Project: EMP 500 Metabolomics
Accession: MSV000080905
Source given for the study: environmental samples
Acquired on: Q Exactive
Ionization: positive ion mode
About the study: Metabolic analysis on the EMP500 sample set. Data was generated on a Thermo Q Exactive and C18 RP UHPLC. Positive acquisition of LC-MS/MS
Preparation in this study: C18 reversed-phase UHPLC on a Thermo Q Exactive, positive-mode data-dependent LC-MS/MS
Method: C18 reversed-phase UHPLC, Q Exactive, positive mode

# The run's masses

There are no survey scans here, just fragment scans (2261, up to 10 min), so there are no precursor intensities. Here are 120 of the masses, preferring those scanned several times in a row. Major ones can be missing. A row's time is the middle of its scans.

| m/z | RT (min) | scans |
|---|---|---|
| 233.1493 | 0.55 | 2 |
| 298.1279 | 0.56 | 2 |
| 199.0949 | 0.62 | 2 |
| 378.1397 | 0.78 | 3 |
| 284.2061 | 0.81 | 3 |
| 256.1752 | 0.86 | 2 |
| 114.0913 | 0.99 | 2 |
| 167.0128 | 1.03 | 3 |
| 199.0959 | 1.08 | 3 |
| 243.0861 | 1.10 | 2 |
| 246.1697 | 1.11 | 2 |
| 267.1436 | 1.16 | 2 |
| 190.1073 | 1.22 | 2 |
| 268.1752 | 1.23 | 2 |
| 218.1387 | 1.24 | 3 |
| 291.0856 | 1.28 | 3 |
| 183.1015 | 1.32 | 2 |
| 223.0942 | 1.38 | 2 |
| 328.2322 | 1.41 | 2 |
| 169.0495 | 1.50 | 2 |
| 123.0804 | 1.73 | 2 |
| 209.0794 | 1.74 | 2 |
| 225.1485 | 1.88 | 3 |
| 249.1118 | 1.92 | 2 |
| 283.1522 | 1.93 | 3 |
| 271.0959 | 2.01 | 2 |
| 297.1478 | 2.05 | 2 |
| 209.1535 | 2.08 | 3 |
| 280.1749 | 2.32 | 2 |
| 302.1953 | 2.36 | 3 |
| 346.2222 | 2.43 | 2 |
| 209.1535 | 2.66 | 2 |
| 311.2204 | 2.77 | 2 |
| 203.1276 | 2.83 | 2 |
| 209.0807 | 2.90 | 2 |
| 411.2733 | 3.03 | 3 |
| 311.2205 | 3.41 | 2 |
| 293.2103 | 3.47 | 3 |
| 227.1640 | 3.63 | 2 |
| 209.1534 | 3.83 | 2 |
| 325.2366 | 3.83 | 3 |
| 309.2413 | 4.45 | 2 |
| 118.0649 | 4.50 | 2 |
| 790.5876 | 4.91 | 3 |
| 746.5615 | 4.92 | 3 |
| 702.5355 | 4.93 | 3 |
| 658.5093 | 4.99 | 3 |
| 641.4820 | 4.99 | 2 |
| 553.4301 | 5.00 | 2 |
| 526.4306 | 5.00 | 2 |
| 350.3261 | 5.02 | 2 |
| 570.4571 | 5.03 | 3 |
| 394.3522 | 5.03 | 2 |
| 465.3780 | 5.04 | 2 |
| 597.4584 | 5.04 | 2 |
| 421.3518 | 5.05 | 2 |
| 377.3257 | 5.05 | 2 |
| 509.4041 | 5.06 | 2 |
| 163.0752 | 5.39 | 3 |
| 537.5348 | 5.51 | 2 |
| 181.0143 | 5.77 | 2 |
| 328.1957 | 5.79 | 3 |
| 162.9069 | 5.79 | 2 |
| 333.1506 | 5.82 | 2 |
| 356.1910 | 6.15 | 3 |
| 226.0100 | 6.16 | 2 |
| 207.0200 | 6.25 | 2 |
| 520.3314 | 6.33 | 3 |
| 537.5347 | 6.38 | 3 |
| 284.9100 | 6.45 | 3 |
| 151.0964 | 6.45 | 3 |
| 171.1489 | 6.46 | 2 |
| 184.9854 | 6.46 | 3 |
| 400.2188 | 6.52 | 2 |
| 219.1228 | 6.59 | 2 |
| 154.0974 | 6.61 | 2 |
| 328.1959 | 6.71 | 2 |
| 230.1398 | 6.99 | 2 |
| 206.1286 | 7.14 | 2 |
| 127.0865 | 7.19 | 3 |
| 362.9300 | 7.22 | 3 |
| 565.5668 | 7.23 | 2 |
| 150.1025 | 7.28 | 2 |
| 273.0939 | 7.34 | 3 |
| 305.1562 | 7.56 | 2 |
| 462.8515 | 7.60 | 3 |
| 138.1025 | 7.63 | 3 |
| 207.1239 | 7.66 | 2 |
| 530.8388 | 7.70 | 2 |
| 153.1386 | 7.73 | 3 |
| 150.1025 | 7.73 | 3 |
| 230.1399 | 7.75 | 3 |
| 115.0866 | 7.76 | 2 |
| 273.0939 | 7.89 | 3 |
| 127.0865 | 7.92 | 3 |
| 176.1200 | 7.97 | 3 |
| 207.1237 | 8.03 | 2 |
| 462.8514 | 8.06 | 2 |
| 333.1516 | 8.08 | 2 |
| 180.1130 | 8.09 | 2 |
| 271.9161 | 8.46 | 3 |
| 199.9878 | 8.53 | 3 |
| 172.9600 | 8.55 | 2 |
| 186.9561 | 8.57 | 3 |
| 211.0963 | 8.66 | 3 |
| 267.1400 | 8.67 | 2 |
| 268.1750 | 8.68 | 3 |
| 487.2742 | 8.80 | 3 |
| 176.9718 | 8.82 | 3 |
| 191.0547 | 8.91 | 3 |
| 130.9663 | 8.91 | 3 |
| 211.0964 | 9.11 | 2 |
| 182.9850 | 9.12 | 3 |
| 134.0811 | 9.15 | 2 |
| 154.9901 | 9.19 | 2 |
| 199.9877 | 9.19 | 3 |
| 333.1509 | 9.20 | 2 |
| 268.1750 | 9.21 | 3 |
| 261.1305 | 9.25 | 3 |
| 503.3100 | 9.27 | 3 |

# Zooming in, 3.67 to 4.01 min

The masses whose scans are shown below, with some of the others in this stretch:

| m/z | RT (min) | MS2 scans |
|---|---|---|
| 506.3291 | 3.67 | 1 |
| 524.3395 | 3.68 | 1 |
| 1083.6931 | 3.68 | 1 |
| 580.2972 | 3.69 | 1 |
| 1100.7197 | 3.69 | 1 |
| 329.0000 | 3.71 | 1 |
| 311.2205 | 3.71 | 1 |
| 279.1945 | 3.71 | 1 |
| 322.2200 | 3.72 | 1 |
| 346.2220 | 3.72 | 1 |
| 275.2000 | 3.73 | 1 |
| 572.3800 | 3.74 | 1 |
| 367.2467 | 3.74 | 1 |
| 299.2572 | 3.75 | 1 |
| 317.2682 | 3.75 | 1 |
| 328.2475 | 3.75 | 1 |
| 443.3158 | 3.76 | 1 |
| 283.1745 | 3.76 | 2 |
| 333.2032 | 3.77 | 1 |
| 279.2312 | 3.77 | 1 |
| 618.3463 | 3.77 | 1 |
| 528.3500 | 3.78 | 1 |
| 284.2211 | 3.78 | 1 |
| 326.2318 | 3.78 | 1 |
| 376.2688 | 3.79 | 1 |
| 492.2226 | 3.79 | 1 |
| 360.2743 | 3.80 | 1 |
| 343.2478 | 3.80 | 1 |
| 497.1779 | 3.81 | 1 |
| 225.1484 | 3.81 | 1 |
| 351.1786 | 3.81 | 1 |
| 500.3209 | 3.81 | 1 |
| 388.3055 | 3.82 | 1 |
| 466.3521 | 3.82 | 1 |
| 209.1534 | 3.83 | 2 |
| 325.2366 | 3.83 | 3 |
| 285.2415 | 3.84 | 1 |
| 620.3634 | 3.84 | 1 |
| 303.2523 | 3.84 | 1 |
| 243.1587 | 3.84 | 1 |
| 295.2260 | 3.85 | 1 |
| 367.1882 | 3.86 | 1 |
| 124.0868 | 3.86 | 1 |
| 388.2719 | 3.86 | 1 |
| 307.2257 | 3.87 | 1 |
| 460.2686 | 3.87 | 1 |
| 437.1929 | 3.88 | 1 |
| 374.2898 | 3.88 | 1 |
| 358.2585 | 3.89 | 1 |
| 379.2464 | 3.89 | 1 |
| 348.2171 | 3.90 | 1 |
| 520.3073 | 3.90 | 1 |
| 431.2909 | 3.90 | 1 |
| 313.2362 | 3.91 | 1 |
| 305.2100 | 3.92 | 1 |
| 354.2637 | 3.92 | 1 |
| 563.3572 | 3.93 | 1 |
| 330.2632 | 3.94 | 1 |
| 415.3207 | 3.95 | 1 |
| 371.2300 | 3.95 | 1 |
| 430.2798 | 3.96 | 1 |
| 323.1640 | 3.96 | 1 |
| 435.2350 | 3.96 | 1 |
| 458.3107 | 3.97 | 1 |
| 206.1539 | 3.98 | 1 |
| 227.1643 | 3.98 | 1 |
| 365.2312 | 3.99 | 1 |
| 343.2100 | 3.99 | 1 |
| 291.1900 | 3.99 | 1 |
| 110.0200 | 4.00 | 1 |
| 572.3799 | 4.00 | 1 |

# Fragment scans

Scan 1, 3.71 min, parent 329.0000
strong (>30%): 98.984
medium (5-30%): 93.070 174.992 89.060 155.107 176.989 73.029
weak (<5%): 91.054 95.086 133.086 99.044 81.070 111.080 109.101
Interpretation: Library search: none. No formula scored well. By mass alone: 93.070 C7H9+, 89.060 C4H9O2+, 73.029 C3H5O2+.

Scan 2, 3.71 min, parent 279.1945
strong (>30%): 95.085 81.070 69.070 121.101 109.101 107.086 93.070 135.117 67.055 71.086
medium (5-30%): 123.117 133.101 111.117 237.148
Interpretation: The ion is C17H27O3+.
Fragment ions:
- 67.055 C5H7+
- 69.070 C5H9+
- 71.086 C5H11+
- 81.070 C6H9+
- 93.070 C7H9+
- 95.085 C7H11+
- 107.086 C8H11+
- 109.101 C8H13+
- 111.117 C8H15+
- 121.101 C9H13+
- 123.117 C9H15+
- 133.101 C10H13+
- 135.117 C10H15+
- 237.148 C14H21O3+

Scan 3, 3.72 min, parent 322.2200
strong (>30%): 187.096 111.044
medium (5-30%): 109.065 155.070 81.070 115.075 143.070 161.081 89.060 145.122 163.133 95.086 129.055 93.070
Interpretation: Likely formula C15H28O6 ([M+NH4]+, ion C15H32NO6+). Class: Fatty Acyls.
Fragment ions:
- 81.070 C6H9+
- 89.060 C4H9O2+
- 93.070 C7H9+
- 95.086 C7H11+
- 109.065 C7H9O+
- 111.044 C6H7O2+
- 115.075 C6H11O2+
- 129.055 C6H9O3+
- 143.070 C7H11O3+
- 145.122 C8H17O2+
- 155.070 C8H11O3+
- 161.081 C7H13O4+
- 163.133 C8H19O3+

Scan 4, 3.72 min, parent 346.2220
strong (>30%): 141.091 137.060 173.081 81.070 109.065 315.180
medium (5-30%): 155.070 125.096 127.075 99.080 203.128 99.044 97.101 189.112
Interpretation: The ion is C17H32NO6+.
Fragment ions:
- 81.070 C6H9+
- 97.101 C7H13+
- 99.044 C5H7O2+
- 99.080 C6H11O+
- 109.065 C7H9O+
- 125.096 C8H13O+
- 127.075 C7H11O2+
- 137.060 C8H9O2+
- 141.091 C8H13O2+
- 155.070 C8H11O3+
- 173.081 C8H13O4+
- 189.112 C9H17O4+
- 203.128 C10H19O4+
- 315.180 C16H27O6+

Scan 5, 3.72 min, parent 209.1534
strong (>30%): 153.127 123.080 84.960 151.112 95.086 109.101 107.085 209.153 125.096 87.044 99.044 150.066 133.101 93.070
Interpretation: Likely formula C13H20O2 ([M+H]+, ion C13H21O2+).
Fragment ions:
- 87.044 C4H7O2+
- 93.070 C7H9+
- 95.086 C7H11+
- 99.044 C5H7O2+
- 107.085 C8H11+
- 109.101 C8H13+
- 123.080 C8H11O+
- 125.096 C8H13O+
- 133.101 C10H13+
- 151.112 C10H15O+
- 153.127 C10H17O+
- 209.153 precursor
Candidates for C13H20O2 [M+H]+, with the chance of each:
- CC(=O)C=CC12OC1(C)CCCC2(C)C, p=0.06
- CC(=O)C=CC1C(C)=CC(O)CC1(C)C, p=0.06
- other, p=0.88

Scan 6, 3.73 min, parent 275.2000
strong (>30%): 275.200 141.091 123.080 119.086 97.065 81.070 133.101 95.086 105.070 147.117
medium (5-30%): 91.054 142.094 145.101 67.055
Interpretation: The ion is C18H27O2+.
Fragment ions:
- 67.055 C5H7+
- 81.070 C6H9+
- 91.054 C7H7+
- 95.086 C7H11+
- 97.065 C6H9O+
- 105.070 C8H9+
- 119.086 C9H11+
- 123.080 C8H11O+
- 133.101 C10H13+
- 141.091 C8H13O2+
- 145.101 C11H13+
- 147.117 C11H15+
- 275.200 precursor

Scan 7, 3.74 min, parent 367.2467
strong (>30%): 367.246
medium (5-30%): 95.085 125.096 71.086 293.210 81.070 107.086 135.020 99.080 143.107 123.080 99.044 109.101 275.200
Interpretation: Best ion formula, uncertain: C21H35O5+. A better scan would help confirm this.
Fragment ions:
- 71.086 C5H11+
- 81.070 C6H9+
- 95.085 C7H11+
- 99.044 C5H7O2+
- 99.080 C6H11O+
- 107.086 C8H11+
- 109.101 C8H13+
- 123.080 C8H11O+
- 125.096 C8H13O+
- 143.107 C8H15O2+
- 275.200 C18H27O2+
- 293.210 C18H29O3+
- 367.246 precursor

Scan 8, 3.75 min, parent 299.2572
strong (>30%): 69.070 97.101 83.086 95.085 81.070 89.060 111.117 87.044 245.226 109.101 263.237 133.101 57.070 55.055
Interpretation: The ion is C18H35O3+.
Fragment ions:
- 55.055 C4H7+
- 57.070 C4H9+
- 69.070 C5H9+
- 81.070 C6H9+
- 83.086 C6H11+
- 87.044 C4H7O2+
- 95.085 C7H11+
- 97.101 C7H13+
- 109.101 C8H13+
- 111.117 C8H15+
- 133.101 C10H13+
- 245.226 C18H29+
- 263.237 C18H31O+

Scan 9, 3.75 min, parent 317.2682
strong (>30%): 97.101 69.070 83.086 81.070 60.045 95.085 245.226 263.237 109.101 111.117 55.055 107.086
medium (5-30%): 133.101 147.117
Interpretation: [M+H]+ of C18H36O4; probably 9,10-Dihydroxystearic acid, CCCCCCCCC(O)C(O)CCCCCCCC(=O)O or a near isomer. Class: Fatty Acyls.
Fragment ions:
- 55.055 C4H7+
- 69.070 C5H9+
- 81.070 C6H9+
- 83.086 C6H11+
- 95.085 C7H11+
- 97.101 C7H13+
- 107.086 C8H11+
- 109.101 C8H13+
- 111.117 C8H15+
- 133.101 C10H13+
- 147.117 C11H15+
- 245.226 C18H29+
- 263.237 C18H31O+

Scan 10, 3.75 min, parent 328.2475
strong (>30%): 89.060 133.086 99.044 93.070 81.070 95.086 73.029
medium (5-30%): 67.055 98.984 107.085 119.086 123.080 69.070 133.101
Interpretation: Likely formula C18H30O4 ([M+NH4]+, ion C18H34NO4+).
Fragment ions:
- 67.055 C5H7+
- 69.070 C5H9+
- 73.029 C3H5O2+
- 81.070 C6H9+
- 93.070 C7H9+
- 95.086 C7H11+
- 99.044 C5H7O2+
- 107.085 C8H11+
- 119.086 C9H11+
- 123.080 C8H11O+
- 133.101 C10H13+

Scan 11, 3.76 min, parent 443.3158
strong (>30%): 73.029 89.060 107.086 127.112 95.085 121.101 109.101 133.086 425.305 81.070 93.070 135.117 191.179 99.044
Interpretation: The ion is C28H43O4+.
Fragment ions:
- 73.029 C3H5O2+
- 81.070 C6H9+
- 93.070 C7H9+
- 95.085 C7H11+
- 99.044 C5H7O2+
- 107.086 C8H11+
- 109.101 C8H13+
- 121.101 C9H13+
- 127.112 C8H15O+
- 135.117 C10H15+
- 191.179 C14H23+
- 425.305 C28H41O3+

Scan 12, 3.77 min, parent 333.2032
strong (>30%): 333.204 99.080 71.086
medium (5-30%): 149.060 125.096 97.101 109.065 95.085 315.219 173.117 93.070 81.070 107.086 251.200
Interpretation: Appears at about the same time as scan 10, and together they fit one molecule, C18H30O4, as [M+NH4]+ there and [M+Na]+ here. That would make the ion C18H30NaO4+.
Fragment ions:
- 71.086 C5H11+
- 81.070 C6H9+
- 93.070 C7H9+
- 95.085 C7H11+
- 97.101 C7H13+
- 99.080 C6H11O+
- 107.086 C8H11+
- 109.065 C7H9O+
- 125.096 C8H13O+
- 149.060 C9H9O2+
- 173.117 C9H17O3+
- 251.200 C16H27O2+
- 333.204 precursor

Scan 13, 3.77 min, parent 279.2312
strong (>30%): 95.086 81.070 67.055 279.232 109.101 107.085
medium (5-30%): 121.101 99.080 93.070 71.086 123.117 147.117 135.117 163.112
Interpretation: The ion is C18H31O2+. Class: Fatty Acyls.
Fragment ions:
- 67.055 C5H7+
- 71.086 C5H11+
- 81.070 C6H9+
- 93.070 C7H9+
- 95.086 C7H11+
- 99.080 C6H11O+
- 107.085 C8H11+
- 109.101 C8H13+
- 121.101 C9H13+
- 123.117 C9H15+
- 135.117 C10H15+
- 147.117 C11H15+
- 163.112 C11H15O+
- 279.232 precursor

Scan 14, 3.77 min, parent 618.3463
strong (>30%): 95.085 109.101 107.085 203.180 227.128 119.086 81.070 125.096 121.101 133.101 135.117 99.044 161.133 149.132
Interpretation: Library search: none. Ranked ion formulas (unconfirmed): C30H52NO12+ 0.23. By mass alone: 161.133 C12H17+, 149.132 C11H17+, 135.117 C10H15+, 133.101 C10H13+, 125.096 C8H13O+, 121.101 C9H13+, 119.086 C9H11+, 109.101 C8H13+, 107.085 C8H11+, 99.044 C5H7O2+, 95.085 C7H11+, 81.070 C6H9+.

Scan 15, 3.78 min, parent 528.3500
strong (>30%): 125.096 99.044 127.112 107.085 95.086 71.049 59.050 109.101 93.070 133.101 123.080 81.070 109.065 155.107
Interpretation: Likely formula C28H46O8 ([M+NH4]+, ion C28H50NO8+).
Fragment ions:
- 59.050 C3H7O+
- 71.049 C4H7O+
- 81.070 C6H9+
- 93.070 C7H9+
- 95.086 C7H11+
- 99.044 C5H7O2+
- 107.085 C8H11+
- 109.065 C7H9O+
- 109.101 C8H13+
- 123.080 C8H11O+
- 125.096 C8H13O+
- 127.112 C8H15O+
- 133.101 C10H13+
- 155.107 C9H15O2+

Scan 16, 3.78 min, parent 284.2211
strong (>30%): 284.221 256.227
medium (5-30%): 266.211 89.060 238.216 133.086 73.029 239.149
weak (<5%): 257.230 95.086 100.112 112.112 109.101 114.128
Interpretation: The ion is C16H30NO3+.
Fragment ions:
- 73.029 C3H5O2+
- 95.086 C7H11+
- 100.112 C6H14N+
- 109.101 C8H13+
- 112.112 C7H14N+
- 114.128 C7H16N+
- 238.216 C15H28NO+
- 256.227 C15H30NO2+
- 266.211 C16H28NO2+
- 284.221 precursor

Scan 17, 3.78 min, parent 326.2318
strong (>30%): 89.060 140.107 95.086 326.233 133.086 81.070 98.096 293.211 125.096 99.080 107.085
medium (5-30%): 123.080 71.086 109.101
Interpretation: The ion is C18H32NO4+.
Fragment ions:
- 71.086 C5H11+
- 81.070 C6H9+
- 95.086 C7H11+
- 98.096 C6H12N+
- 99.080 C6H11O+
- 107.085 C8H11+
- 109.101 C8H13+
- 123.080 C8H11O+
- 125.096 C8H13O+
- 140.107 C8H14NO+
- 326.233 precursor

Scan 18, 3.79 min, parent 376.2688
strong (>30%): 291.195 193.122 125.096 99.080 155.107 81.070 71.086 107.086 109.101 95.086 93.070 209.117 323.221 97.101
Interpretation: Likely formula C19H34O6 ([M+NH4]+, ion C19H38NO6+).
Fragment ions:
- 71.086 C5H11+
- 81.070 C6H9+
- 93.070 C7H9+
- 95.086 C7H11+
- 97.101 C7H13+
- 99.080 C6H11O+
- 107.086 C8H11+
- 109.101 C8H13+
- 125.096 C8H13O+
- 155.107 C9H15O2+
- 193.122 C12H17O2+
- 291.195 C18H27O3+
- 323.221 C19H31O4+

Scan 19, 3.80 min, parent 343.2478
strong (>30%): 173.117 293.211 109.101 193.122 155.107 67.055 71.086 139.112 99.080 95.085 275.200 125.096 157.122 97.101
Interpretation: Tentatively the lipid FA 18:2;O3 methyl ester (C19H34O5, [M+H]+).
Fragment ions:
- 67.055 C5H7+
- 71.086 C5H11+
- 95.085 C7H11+
- 97.101 C7H13+
- 99.080 C6H11O+
- 109.101 C8H13+
- 125.096 C8H13O+
- 139.112 C9H15O+
- 155.107 C9H15O2+
- 157.122 C9H17O2+
- 173.117 C9H17O3+
- 275.200 C18H27O2+
- 293.211 C18H29O3+

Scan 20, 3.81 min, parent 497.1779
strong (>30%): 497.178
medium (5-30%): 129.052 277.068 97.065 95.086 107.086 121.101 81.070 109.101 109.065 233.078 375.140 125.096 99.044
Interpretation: Best ion formula, uncertain: C25H30NaO9+.
Fragment ions:
- 81.070 C6H9+
- 95.086 C7H11+
- 97.065 C6H9O+
- 99.044 C5H7O2+
- 107.086 C8H11+
- 109.065 C7H9O+
- 109.101 C8H13+
- 121.101 C9H13+
- 125.096 C8H13O+
- 129.052 C4H10NaO3+
- 233.078 C11H14NaO4+
- 277.068 C12H14NaO6+
- 375.140 C18H24NaO7+
- 497.178 precursor

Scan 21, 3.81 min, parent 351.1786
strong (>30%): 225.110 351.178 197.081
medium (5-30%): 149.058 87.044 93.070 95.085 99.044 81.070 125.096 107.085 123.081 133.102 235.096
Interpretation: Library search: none. No formula scored well. By mass alone: 133.102 C10H13+, 123.081 C8H11O+, 107.085 C8H11+, 99.044 C5H7O2+, 95.085 C7H11+, 93.070 C7H9+, 87.044 C4H7O2+, 81.070 C6H9+.

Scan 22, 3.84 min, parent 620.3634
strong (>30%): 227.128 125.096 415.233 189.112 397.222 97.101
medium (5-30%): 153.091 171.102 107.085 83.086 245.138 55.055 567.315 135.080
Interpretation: Best ion formula, uncertain: C30H54NO12+.
Fragment ions:
- 55.055 C4H7+
- 83.086 C6H11+
- 97.101 C7H13+
- 107.085 C8H11+
- 125.096 C8H13O+
- 135.080 C9H11O+
- 153.091 C9H13O2+
- 171.102 C9H15O3+
- 189.112 C9H17O4+
- 227.128 C12H19O4+
- 245.138 C12H21O5+
- 397.222 C21H33O7+
- 415.233 C21H35O8+
- 567.315 C30H47O10+

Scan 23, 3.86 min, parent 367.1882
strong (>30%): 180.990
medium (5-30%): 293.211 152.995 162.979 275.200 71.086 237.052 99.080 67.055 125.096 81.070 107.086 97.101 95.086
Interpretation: Likely formula C16H31O7P ([M+H]+, ion C16H32O7P+).
Fragment ions:
- 67.055 C5H7+
- 71.086 C5H11+
- 81.070 C6H9+
- 95.086 C7H11+
- 97.101 C7H13+
- 99.080 C6H11O+
- 107.086 C8H11+
- 125.096 C8H13O+
- 152.995 C3H6O5P+
- 162.979 C4H4O5P+
- 180.990 C4H6O6P+
- 237.052 C8H14O6P+

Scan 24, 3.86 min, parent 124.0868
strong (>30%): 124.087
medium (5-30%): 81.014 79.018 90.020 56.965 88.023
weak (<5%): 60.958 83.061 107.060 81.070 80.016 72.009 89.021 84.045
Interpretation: Best ion formula, uncertain: C6H10N3+.

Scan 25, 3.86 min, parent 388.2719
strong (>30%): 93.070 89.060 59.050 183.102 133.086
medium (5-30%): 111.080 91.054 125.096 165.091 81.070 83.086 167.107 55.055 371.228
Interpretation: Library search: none. No formula scored well. By mass alone: 133.086 C6H13O3+, 125.096 C8H13O+, 111.080 C7H11O+, 93.070 C7H9+, 91.054 C7H7+, 89.060 C4H9O2+, 83.086 C6H11+, 81.070 C6H9+, 59.050 C3H7O+, 55.055 C4H7+.

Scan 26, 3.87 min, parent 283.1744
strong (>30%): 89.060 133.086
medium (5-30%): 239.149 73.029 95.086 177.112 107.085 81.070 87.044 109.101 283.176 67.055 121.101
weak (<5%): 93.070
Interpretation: [M+H]+ of C12H26O7, probably Hexaethylene glycol, OCCOCCOCCOCCOCCOCCO. Class: Organooxygen compounds.
Fragment ions:
- 67.055 C5H7+
- 73.029 C3H5O2+
- 81.070 C6H9+
- 87.044 C4H7O2+
- 89.060 C4H9O2+ (*CCOCCO)
- 93.070 C7H9+
- 95.086 C7H11+
- 107.085 C8H11+
- 109.101 C8H13+
- 121.101 C9H13+
- 133.086 C6H13O3+ (*CCOCCOCCO)
- 177.112 C8H17O4+ (*CCOCCOCCOCCO)
- 239.149 C10H23O6+
- 283.176 precursor
Candidates for C12H26O7 [M+H]+, with the chance of each:
- Hexaethylene glycol, OCCOCCOCCOCCOCCOCCO, p=0.84
- other, p=0.16

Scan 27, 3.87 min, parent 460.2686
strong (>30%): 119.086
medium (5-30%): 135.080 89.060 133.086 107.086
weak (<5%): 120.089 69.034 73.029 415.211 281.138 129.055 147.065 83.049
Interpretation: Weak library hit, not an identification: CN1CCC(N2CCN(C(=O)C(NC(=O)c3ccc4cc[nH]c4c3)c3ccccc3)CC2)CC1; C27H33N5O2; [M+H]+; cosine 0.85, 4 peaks. Ranked ion formulas (unconfirmed): C26H38NO6+ 0.82. Assuming C26H38NO6+: assigned product ions: 135.080 C9H11O+, 119.086 C9H11+, 107.086 C8H11+.

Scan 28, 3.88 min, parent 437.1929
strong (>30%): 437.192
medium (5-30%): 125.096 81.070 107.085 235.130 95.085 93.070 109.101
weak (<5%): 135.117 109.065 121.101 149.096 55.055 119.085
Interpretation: Likely formula C21H34O7 ([M+K]+, ion C21H34KO7+).
Fragment ions:
- 55.055 C4H7+
- 81.070 C6H9+
- 93.070 C7H9+
- 95.085 C7H11+
- 107.085 C8H11+
- 109.065 C7H9O+
- 109.101 C8H13+
- 119.085 C9H11+
- 121.101 C9H13+
- 125.096 C8H13O+
- 135.117 C10H15+
- 149.096 C10H13O+
- 437.192 precursor

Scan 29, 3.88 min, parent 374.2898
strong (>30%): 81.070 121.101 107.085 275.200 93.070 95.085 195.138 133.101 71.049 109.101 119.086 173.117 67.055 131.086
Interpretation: Likely formula C20H36O5 ([M+NH4]+, ion C20H40NO5+).
Fragment ions:
- 67.055 C5H7+
- 71.049 C4H7O+
- 81.070 C6H9+
- 93.070 C7H9+
- 95.085 C7H11+
- 107.085 C8H11+
- 109.101 C8H13+
- 119.086 C9H11+
- 121.101 C9H13+
- 131.086 C10H11+
- 133.101 C10H13+
- 173.117 C9H17O3+
- 195.138 C12H19O2+
- 275.200 C18H27O2+

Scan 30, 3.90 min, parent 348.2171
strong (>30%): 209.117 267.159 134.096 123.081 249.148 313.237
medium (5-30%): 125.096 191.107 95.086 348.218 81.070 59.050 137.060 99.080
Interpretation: Best ion formula, uncertain: C20H30NO4+.
Fragment ions:
- 59.050 C3H7O+
- 81.070 C6H9+
- 95.086 C7H11+
- 99.080 C6H11O+
- 123.081 C8H11O+
- 125.096 C8H13O+
- 134.096 C9H12N+
- 137.060 C8H9O2+
- 191.107 C12H15O2+
- 209.117 C12H17O3+
- 249.148 C15H21O3+
- 267.159 C15H23O4+
- 348.218 precursor

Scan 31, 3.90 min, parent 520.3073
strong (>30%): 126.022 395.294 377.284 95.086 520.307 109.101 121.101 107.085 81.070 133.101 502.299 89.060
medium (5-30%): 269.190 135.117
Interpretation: Best ion formula, uncertain: C29H46NO5S+.
Fragment ions:
- 81.070 C6H9+
- 95.086 C7H11+
- 107.085 C8H11+
- 109.101 C8H13+
- 121.101 C9H13+
- 126.022 C2H8NO3S+
- 133.101 C10H13+
- 135.117 C10H15+
- 269.190 C19H25O+
- 377.284 C27H37O+
- 395.294 C27H39O2+
- 502.299 C29H44NO4S+
- 520.307 precursor

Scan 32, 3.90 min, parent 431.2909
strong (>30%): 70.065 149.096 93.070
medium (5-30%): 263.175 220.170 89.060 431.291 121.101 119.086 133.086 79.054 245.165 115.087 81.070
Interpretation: Best ion formula, uncertain: C25H39N2O4+.
Fragment ions:
- 70.065 C4H8N+
- 79.054 C6H7+
- 81.070 C6H9+
- 93.070 C7H9+
- 115.087 C5H11N2O+
- 119.086 C9H11+
- 121.101 C9H13+
- 149.096 C10H13O+
- 220.170 C14H22NO+
- 245.165 C15H21N2O+
- 263.175 C15H23N2O2+
- 431.291 precursor

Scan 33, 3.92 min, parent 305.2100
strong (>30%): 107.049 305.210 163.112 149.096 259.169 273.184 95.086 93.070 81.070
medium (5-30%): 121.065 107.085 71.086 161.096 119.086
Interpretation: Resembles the [M+H-H2O]+ spectrum of FA 18:3;O2 (m/z 293.2111); the precursor differs by +C. That gives C19H29O3+. The link is tentative.
Fragment ions:
- 71.086 C5H11+
- 81.070 C6H9+
- 93.070 C7H9+
- 95.086 C7H11+
- 107.049 C7H7O+
- 107.085 C8H11+
- 119.086 C9H11+
- 121.065 C8H9O+
- 149.096 C10H13O+
- 161.096 C11H13O+
- 163.112 C11H15O+
- 305.210 precursor

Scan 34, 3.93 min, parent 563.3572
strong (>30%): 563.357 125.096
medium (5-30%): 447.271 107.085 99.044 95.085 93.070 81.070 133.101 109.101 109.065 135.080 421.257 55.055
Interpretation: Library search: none. No formula scored well. By mass alone: 135.080 C9H11O+, 133.101 C10H13+, 125.096 C8H13O+, 109.101 C8H13+, 109.065 C7H9O+, 107.085 C8H11+, 99.044 C5H7O2+, 95.085 C7H11+, 93.070 C7H9+, 81.070 C6H9+, 55.055 C4H7+.

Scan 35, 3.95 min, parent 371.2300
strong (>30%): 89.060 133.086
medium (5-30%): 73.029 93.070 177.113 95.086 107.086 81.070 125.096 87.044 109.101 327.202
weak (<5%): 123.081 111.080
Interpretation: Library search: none. No formula scored well. By mass alone: 133.086 C6H13O3+, 125.096 C8H13O+, 109.101 C8H13+, 107.086 C8H11+, 95.086 C7H11+, 93.070 C7H9+, 89.060 C4H9O2+, 87.044 C4H7O2+, 81.070 C6H9+, 73.029 C3H5O2+.

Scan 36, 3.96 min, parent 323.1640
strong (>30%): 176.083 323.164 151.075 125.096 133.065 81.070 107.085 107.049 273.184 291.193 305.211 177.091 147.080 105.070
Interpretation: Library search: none. Ranked ion formulas (unconfirmed): C21H23O3+ 0.70. Assuming C21H23O3+: fragment formulas: 177.091 C11H13O2+, 151.075 C9H11O2+, 147.080 C10H11O+, 133.065 C9H9O+, 125.096 C8H13O+, 107.085 C8H11+, 107.049 C7H7O+, 105.070 C8H9+, 81.070 C6H9+.

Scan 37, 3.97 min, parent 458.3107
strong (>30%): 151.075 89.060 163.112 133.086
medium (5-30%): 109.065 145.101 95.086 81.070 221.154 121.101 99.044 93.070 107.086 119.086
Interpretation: Likely formula C24H40O7 ([M+NH4]+, ion C24H44NO7+).
Fragment ions:
- 81.070 C6H9+
- 93.070 C7H9+
- 95.086 C7H11+
- 99.044 C5H7O2+
- 107.086 C8H11+
- 109.065 C7H9O+
- 119.086 C9H11+
- 121.101 C9H13+
- 145.101 C11H13+
- 151.075 C9H11O2+
- 163.112 C11H15O+
- 221.154 C14H21O2+

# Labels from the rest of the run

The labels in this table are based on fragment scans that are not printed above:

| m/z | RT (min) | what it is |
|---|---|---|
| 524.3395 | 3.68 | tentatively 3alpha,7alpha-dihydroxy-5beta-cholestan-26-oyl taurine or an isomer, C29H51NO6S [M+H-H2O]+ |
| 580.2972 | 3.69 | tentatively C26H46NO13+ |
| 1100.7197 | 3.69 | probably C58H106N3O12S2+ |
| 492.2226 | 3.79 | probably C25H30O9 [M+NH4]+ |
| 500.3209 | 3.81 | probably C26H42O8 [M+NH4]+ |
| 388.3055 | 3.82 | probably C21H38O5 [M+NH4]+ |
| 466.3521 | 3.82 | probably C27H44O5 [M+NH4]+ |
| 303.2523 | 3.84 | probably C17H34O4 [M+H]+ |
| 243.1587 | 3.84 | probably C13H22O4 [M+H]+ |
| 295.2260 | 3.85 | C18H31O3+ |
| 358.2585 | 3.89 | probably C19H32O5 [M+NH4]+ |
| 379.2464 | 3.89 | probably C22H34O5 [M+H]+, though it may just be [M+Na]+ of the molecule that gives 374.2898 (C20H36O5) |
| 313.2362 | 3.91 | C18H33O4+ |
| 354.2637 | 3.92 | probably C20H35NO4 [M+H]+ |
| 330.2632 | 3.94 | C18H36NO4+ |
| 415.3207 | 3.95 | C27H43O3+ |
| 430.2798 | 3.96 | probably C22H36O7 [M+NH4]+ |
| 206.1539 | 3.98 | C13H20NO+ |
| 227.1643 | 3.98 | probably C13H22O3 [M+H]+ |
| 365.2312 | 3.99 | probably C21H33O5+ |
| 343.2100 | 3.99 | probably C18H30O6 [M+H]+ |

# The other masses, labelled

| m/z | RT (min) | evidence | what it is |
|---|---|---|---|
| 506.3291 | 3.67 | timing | probably [M+H-2H2O]+ of the molecule that gives 524.3395 (C29H51NO6S) |
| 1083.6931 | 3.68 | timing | probably [2M+H]+ of the molecule that gives 524.3395 (C29H51NO6S) |
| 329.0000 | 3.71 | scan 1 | not assigned |
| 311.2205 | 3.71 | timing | probably [M+H]+ of the molecule that gives 328.2475 (C18H30O4) |
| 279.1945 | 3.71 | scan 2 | C17H27O3+ |
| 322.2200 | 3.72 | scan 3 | probably C15H28O6 [M+NH4]+ |
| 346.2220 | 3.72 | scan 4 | C17H32NO6+ |
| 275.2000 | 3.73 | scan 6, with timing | probably [M+H-2H2O]+ of the molecule that gives 328.2475 (C18H30O4) |
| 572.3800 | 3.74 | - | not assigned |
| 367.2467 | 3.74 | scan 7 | tentatively C21H35O5+ |
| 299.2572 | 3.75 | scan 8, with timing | probably [M+H-H2O]+ of the molecule that gives 317.2682 (likely 9,10-Dihydroxystearic acid or an isomer) |
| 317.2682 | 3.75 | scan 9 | likely 9,10-Dihydroxystearic acid or an isomer, C18H36O4 [M+H]+ |
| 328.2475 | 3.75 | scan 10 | probably C18H30O4 [M+NH4]+ |
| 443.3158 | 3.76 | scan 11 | C28H43O4+ |
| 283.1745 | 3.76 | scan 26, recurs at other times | likely Hexaethylene glycol, C12H26O7 [M+H]+, usually a lab contaminant (perhaps background, or a peak's tail) |
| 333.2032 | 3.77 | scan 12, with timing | probably [M+Na]+ of the molecule that gives 328.2475 (C18H30O4) |
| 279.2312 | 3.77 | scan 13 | C18H31O2+ |
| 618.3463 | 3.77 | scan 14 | not assigned |
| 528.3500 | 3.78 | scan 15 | probably C28H46O8 [M+NH4]+ |
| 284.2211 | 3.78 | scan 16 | C16H30NO3+ |
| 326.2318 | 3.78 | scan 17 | C18H32NO4+ |
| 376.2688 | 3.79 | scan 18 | probably C19H34O6 [M+NH4]+ |
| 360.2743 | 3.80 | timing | probably [M+NH4]+ of the molecule that gives 343.2478 (tentatively FA 18:2;O3 methyl ester) |
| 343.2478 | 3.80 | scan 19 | tentatively FA 18:2;O3 methyl ester, C19H34O5 [M+H]+ |
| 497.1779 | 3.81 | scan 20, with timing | probably [M+Na]+ of the molecule that gives 492.2226 (C25H30O9) |
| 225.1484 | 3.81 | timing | probably [M+H-H2O]+ of the molecule that gives 243.1587 (C13H22O4) |
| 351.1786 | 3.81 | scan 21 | not assigned |
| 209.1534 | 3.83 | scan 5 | probably C13H20O2 [M+H]+ |
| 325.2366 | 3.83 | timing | probably [M+H-H2O]+ of the molecule that gives 343.2478 (tentatively FA 18:2;O3 methyl ester) |
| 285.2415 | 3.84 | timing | probably [M+H-H2O]+ of the molecule that gives 303.2523 (C17H34O4) |
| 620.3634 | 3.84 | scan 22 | tentatively C30H54NO12+ |
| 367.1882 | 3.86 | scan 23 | probably C16H31O7P [M+H]+ |
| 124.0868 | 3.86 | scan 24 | tentatively C6H10N3+ |
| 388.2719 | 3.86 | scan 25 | not assigned |
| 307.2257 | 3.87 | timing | probably [M+H-2H2O]+ of the molecule that gives 343.2478 (tentatively FA 18:2;O3 methyl ester) |
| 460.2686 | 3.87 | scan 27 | not assigned |
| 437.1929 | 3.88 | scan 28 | probably C21H34O7 [M+K]+ |
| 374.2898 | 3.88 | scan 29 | probably C20H36O5 [M+NH4]+ |
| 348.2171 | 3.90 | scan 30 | tentatively C20H30NO4+ |
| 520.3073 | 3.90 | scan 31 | tentatively C29H46NO5S+ |
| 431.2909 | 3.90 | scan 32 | tentatively C25H39N2O4+ |
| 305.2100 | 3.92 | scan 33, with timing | probably [M+H-2H2O]+ of the molecule that gives 358.2585 (C19H32O5) |
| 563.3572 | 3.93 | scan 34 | not assigned |
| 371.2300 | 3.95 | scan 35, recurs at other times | not assigned (perhaps background, or a peak's tail) |
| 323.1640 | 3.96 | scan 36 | not assigned |
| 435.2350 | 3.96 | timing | probably [M+Na]+ of the molecule that gives 430.2798 (C22H36O7) |
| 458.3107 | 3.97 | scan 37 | probably C24H40O7 [M+NH4]+ |
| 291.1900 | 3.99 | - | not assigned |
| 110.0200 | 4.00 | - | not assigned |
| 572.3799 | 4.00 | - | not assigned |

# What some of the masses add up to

- At 3.68 min, 3 masses probably come from one molecule, tentatively 3alpha,7alpha-dihydroxy-5beta-cholestan-26-oyl taurine or an isomer (C29H51NO6S): 524.3395 [M+H-H2O]+, 506.3291 [M+H-2H2O]+ and 1083.6931 [2M+H]+.
- At 3.75 min, 2 masses probably come from one molecule, likely 9,10-Dihydroxystearic acid or an isomer (C18H36O4): 317.2682 [M+H]+ and 299.2572 [M+H-H2O]+.
- At 3.75 min, 4 masses probably come from one molecule, C18H30O4: 328.2475 [M+NH4]+, 311.2205 [M+H]+, 333.2032 [M+Na]+ and 275.2000 [M+H-2H2O]+.
- At 3.79 min, 2 masses probably come from one molecule, C25H30O9: 492.2226 [M+NH4]+ and 497.1779 [M+Na]+.
- At 3.80 min, 4 masses probably come from one molecule, tentatively FA 18:2;O3 methyl ester (C19H34O5): 343.2478 [M+H]+, 360.2743 [M+NH4]+, 325.2366 [M+H-H2O]+ and 307.2257 [M+H-2H2O]+.
- At 3.84 min, 2 masses probably come from one molecule, C17H34O4: 303.2523 [M+H]+ and 285.2415 [M+H-H2O]+.
- At 3.84 min, 2 masses probably come from one molecule, C13H22O4: 243.1587 [M+H]+ and 225.1484 [M+H-H2O]+.
- At 3.89 min, 2 masses probably come from one molecule, C19H32O5: 358.2585 [M+NH4]+ and 305.2100 [M+H-2H2O]+.
- At 3.96 min, 2 masses probably come from one molecule, C22H36O7: 430.2798 [M+NH4]+ and 435.2350 [M+Na]+.